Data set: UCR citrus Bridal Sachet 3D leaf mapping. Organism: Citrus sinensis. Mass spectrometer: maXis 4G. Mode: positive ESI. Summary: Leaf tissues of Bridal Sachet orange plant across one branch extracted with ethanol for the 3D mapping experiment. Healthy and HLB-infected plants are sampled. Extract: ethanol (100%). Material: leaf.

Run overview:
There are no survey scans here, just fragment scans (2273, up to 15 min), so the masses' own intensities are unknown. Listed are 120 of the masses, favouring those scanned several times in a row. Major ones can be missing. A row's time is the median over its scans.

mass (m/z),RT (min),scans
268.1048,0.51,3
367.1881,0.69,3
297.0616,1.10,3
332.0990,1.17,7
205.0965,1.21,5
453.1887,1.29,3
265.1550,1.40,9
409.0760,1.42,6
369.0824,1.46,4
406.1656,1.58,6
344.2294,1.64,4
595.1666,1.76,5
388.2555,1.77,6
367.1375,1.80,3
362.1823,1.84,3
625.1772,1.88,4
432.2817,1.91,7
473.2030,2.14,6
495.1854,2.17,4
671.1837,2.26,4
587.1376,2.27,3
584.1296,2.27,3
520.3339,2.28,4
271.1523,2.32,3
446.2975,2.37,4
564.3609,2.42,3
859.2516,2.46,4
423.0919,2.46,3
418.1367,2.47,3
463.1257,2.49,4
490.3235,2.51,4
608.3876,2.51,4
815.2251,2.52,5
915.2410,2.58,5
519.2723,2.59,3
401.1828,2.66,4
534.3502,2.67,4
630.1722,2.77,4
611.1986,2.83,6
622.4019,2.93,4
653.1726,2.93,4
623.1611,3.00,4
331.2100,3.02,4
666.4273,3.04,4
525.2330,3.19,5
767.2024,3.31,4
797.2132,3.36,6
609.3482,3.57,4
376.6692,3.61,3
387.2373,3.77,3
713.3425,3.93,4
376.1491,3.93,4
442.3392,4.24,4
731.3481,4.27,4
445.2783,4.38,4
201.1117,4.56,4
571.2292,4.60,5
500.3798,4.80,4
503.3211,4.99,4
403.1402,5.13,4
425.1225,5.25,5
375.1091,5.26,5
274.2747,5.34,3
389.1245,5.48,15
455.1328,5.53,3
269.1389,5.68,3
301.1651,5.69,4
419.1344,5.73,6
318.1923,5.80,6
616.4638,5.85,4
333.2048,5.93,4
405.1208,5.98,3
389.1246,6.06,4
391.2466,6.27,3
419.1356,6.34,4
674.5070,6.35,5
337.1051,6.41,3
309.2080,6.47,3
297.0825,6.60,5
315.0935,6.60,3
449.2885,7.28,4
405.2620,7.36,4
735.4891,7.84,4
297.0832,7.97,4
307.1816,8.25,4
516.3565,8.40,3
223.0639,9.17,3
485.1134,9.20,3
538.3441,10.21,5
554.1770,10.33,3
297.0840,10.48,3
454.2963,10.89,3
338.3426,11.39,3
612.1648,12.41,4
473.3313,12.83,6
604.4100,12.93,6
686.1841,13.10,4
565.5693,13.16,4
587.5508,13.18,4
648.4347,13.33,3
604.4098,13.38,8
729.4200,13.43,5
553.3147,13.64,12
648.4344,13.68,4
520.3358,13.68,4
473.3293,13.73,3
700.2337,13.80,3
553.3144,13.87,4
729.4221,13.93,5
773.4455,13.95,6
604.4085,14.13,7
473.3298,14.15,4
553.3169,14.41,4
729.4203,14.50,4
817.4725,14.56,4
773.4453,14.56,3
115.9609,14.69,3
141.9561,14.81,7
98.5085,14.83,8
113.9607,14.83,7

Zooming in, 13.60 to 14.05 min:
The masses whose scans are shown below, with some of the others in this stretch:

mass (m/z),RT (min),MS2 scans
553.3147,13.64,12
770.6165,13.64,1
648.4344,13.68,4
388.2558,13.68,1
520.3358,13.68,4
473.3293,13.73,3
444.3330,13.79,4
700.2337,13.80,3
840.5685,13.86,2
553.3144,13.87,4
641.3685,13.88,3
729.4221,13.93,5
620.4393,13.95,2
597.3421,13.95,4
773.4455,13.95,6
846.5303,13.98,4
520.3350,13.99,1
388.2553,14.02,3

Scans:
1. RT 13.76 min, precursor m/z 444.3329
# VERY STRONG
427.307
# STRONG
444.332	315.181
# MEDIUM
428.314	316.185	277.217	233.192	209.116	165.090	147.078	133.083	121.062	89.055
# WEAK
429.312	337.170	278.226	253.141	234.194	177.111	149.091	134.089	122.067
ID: Likely CC(C)(C)CC(C)(C)c1ccc(OCCOCCOCCOCCOCCO)cc1 (C24H42O6, [M+NH4]+). Class: Benzene and substituted derivatives.
Structure candidates for C24H42O6 [M+NH4]+, most likely first:
  CC(C)(C)CC(C)(C)c1ccc(OCCOCCOCCOCCOCCO)cc1: 0.74
  CCCCCC(C)(C)c1ccc(OCCOCCOCCOCCOCCO)cc1: 0.05
  other: 0.21
Peak formulas, by exact mass:
  147.078 = C10H11O+
  165.090 = C10H13O2+
  209.116 = C12H17O3+
  315.181 = C16H27O6+ (*c1ccc(OCCOCCOCCOCCOCCO)cc1)
  427.307 = C24H43O6+ (NH3 lost)
  444.332 = C24H46NO6+ (precursor)

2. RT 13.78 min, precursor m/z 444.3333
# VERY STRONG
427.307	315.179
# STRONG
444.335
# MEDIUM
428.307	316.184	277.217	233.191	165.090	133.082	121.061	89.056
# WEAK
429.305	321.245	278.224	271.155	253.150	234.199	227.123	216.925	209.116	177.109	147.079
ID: Likely CC(C)(C)CC(C)(C)c1ccc(OCCOCCOCCOCCOCCO)cc1 (C24H42O6, [M+NH4]+). Class: Benzene and substituted derivatives.
Structure candidates for C24H42O6 [M+NH4]+, most likely first:
  CC(C)(C)CC(C)(C)c1ccc(OCCOCCOCCOCCOCCO)cc1: 0.74
  CCCCCC(C)(C)c1ccc(OCCOCCOCCOCCOCCO)cc1: 0.05
  other: 0.21
Peak formulas, by exact mass:
  165.090 = C10H13O2+
  209.116 = C12H17O3+
  233.191 = C16H25O+ (*CCOc1ccc(C(C)(C)CC(C)(C)C)cc1)
  315.179 = C16H27O6+ (*c1ccc(OCCOCCOCCOCCOCCO)cc1)
  427.307 = C24H43O6+ (NH3 lost)
  444.335 = C24H46NO6+ (precursor)

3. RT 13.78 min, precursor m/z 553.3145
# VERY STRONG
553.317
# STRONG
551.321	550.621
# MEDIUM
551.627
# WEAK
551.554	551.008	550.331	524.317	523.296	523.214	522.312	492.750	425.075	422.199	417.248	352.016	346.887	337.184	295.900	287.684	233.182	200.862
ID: Ion formula probably C28H50KO8+. This ion alone may not settle the call.

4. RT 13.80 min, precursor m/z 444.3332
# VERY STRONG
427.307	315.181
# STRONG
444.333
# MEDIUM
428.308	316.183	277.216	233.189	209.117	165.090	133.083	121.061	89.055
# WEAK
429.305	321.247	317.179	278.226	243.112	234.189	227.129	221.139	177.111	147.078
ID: Likely CC(C)(C)CC(C)(C)c1ccc(OCCOCCOCCOCCOCCO)cc1 (C24H42O6, [M+NH4]+). Class: Benzene and substituted derivatives.
Structure candidates for C24H42O6 [M+NH4]+, most likely first:
  CC(C)(C)CC(C)(C)c1ccc(OCCOCCOCCOCCOCCO)cc1: 0.75
  CCCCCC(C)(C)c1ccc(OCCOCCOCCOCCOCCO)cc1: 0.05
  other: 0.20
Peak formulas, by exact mass:
  165.090 = C10H13O2+
  209.117 = C12H17O3+
  233.189 = C16H25O+ (*CCOc1ccc(C(C)(C)CC(C)(C)C)cc1)
  315.181 = C16H27O6+ (*c1ccc(OCCOCCOCCOCCOCCO)cc1)
  427.307 = C24H43O6+ (NH3 lost)
  444.333 = C24H46NO6+ (precursor)

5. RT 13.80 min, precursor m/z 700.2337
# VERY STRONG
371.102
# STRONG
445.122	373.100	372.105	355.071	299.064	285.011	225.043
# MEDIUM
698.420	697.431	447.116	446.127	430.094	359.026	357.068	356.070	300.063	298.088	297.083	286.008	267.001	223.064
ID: Reads as siloxane background ion.

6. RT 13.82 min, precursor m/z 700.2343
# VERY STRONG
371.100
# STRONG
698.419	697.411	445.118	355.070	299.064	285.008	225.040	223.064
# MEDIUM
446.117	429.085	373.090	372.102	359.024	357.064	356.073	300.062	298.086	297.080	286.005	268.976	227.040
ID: Reads as siloxane background ion. A better scan would help confirm this.

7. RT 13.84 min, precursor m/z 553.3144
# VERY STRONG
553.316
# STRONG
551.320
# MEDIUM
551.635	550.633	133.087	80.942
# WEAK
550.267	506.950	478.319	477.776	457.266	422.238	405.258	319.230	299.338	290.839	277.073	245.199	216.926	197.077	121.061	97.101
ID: Ion formula probably C28H50KO8+. This ion alone may not settle the call.

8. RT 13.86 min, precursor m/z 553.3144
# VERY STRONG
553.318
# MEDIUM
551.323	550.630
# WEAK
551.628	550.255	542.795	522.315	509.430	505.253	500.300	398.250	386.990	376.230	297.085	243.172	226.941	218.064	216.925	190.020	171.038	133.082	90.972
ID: Ion formula probably C28H50KO8+. This ion alone may not settle the call.

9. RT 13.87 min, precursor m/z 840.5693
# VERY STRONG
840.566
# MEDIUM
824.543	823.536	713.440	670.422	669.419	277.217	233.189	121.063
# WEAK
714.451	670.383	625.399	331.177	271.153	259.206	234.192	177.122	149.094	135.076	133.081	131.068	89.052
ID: Ion formula C42H82NO15+; adduct and structure open. A better scan would help confirm this.
Peak formulas, by exact mass:
  121.063 = C8H9O+
  131.068 = C6H11O3+
  149.094 = C10H13O+
  233.189 = C16H25O+
  259.206 = C18H27O+
  271.153 = C14H23O5+
  277.217 = C18H29O2+
  823.536 = C42H79O15+ (NH3 lost)
  840.566 = C42H82NO15+ (precursor)

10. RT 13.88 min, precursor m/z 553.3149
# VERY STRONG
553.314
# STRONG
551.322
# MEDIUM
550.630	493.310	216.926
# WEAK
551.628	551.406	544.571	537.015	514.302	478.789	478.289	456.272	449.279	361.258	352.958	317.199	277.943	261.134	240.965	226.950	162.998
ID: Ion formula probably C28H50KO8+. This ion alone may not settle the call.

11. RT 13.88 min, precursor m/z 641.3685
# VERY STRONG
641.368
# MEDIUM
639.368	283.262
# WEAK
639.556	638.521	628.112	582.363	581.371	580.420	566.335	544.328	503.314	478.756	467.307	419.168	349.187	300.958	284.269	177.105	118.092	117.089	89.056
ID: Ion formula C32H58KO10+; adduct and structure open. This ion alone may not settle the call.

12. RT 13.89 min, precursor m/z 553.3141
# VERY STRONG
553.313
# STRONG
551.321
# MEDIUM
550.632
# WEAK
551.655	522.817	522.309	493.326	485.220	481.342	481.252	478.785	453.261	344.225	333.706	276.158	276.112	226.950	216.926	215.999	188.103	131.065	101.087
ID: Ion formula probably C28H50KO8+. This ion alone may not settle the call.

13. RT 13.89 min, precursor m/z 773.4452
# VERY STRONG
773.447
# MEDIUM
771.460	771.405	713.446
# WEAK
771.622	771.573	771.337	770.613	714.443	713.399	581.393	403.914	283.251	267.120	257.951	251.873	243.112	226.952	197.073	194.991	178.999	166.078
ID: Ion formula probably C41H66NaO12+. A better scan would help confirm this.

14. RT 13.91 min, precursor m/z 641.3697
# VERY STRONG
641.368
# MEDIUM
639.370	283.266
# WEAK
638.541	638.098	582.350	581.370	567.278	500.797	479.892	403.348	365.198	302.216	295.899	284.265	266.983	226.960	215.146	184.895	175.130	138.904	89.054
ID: Ion formula C32H58KO10+; adduct and structure open. This ion alone may not settle the call.

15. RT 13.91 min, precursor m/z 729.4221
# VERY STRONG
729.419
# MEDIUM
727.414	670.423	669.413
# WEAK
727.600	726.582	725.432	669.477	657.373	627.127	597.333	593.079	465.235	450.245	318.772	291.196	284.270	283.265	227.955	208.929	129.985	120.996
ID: Ion formula C36H66KO12+; adduct and structure open. This ion alone may not settle the call.

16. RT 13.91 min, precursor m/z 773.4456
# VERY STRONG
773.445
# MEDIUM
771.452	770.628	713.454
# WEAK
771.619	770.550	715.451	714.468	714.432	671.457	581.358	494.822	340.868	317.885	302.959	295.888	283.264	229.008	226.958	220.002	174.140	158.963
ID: Ion formula probably C41H66NaO12+.

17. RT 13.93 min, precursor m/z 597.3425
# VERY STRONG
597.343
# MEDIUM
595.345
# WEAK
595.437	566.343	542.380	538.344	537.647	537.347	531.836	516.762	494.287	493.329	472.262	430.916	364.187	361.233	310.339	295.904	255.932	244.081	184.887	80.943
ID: Ion formula C30H54KO9+; adduct and structure open. This ion alone may not settle the call.

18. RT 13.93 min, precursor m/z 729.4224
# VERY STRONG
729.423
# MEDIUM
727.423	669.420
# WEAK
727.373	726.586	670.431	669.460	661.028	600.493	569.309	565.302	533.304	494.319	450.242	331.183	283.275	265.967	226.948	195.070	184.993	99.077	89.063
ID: Ion formula probably C36H66KO12+. This ion alone may not settle the call.

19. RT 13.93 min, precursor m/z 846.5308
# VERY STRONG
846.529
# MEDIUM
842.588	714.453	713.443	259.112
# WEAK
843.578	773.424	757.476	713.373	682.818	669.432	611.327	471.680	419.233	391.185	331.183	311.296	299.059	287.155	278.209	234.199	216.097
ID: Ion formula C36H80NO20+; adduct and structure open. This ion alone may not settle the call.

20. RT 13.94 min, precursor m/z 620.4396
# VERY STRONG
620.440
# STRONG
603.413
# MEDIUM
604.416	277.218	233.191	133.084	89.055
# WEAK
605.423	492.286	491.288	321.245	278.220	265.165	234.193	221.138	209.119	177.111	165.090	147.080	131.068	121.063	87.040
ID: Tentatively Igepal CA, CC(C)(C)CC(C)(C)c1ccc(OCCOCCOCCOCCOCCOCCOCCOCCOCCO)cc1 (C32H58O10, [M+NH4]+). Class: Benzene and substituted derivatives.
Structure candidates for C32H58O10 [M+NH4]+, most likely first:
  Igepal CA, CC(C)(C)CC(C)(C)c1ccc(OCCOCCOCCOCCOCCOCCOCCOCCOCCO)cc1: 0.60
  CCCCCCCCc1ccc(OCCOCCOCCOCCOCCOCCOCCOCCOCCO)cc1: 0.13
  other: 0.27
Peak formulas, by exact mass:
  147.080 = C10H11O+
  165.090 = C10H13O2+
  177.111 = C8H17O4+
  221.138 = C10H21O5+
  233.191 = C16H25O+
  277.218 = C18H29O2+
  603.413 = C32H59O10+ (NH3 lost)
  620.440 = C32H62NO10+ (precursor)

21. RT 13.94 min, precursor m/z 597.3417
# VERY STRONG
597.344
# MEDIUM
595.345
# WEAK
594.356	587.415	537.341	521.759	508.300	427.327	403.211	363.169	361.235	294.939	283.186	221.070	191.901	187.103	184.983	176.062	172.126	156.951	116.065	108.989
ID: Ion formula C30H54KO9+; adduct and structure open. This ion alone may not settle the call.

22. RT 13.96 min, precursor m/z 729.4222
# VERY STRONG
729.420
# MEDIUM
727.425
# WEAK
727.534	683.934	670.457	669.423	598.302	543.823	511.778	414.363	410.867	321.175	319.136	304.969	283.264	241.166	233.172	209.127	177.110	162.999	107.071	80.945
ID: Ion formula probably C36H66KO12+. This ion alone may not settle the call.

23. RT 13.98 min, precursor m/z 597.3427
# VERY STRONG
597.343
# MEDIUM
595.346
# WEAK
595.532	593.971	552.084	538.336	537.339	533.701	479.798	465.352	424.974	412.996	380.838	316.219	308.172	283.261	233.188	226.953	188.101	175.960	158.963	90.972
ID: Ion formula C30H54KO9+; adduct and structure open. This ion alone may not settle the call.

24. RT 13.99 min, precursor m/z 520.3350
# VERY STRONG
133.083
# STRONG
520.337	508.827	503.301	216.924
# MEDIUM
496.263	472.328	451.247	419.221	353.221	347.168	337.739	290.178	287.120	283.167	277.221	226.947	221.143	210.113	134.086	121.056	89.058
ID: Ion formula probably C22H50NO12+. A better scan would help confirm this. Much of the strong signal is not assigned to this ion.

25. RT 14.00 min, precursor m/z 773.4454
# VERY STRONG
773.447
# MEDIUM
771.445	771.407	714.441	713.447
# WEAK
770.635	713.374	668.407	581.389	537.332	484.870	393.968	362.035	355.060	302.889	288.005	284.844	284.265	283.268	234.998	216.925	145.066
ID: Ion formula probably C41H66NaO12+. A better scan would help confirm this.

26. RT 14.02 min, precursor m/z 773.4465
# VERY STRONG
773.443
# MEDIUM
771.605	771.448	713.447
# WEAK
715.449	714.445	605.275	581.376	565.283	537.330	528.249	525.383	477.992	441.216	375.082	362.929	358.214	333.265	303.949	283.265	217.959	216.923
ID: Ion formula probably C41H66NaO12+. A better scan would help confirm this.

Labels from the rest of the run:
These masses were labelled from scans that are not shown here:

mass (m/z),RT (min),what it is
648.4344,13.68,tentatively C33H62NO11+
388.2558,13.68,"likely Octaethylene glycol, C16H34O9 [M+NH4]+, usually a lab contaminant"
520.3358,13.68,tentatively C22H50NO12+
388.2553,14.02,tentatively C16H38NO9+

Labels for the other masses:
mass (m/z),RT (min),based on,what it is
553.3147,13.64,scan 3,tentatively C28H50KO8+
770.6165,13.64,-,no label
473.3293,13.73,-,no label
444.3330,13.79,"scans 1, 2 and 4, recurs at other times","likely CC(C)(C)CC(C)(C)c1ccc(OCCOCCOCCOCCOCCO)cc1, C24H42O6 [M+NH4]+, usually a lab contaminant (perhaps background, or a peak's tail)"
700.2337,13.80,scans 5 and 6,probably a siloxane background ion
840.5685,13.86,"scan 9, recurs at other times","probably C42H82NO15+ (perhaps background, or a peak's tail)"
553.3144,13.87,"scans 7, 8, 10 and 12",tentatively C28H50KO8+
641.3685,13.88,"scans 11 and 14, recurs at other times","probably C32H58KO10+ (perhaps background, or a peak's tail)"
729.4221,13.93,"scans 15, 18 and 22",probably C36H66KO12+
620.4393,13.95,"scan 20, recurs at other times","tentatively Igepal CA, C32H58O10 [M+NH4]+, usually a lab contaminant (perhaps background, or a peak's tail)"
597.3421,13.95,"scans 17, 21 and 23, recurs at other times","probably C30H54KO9+ (perhaps background, or a peak's tail)"
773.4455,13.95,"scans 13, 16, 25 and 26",tentatively C41H66NaO12+
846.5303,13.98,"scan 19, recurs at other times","probably C36H80NO20+ (perhaps background, or a peak's tail)"
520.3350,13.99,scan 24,tentatively C22H50NO12+ (the spectrum may be mixed)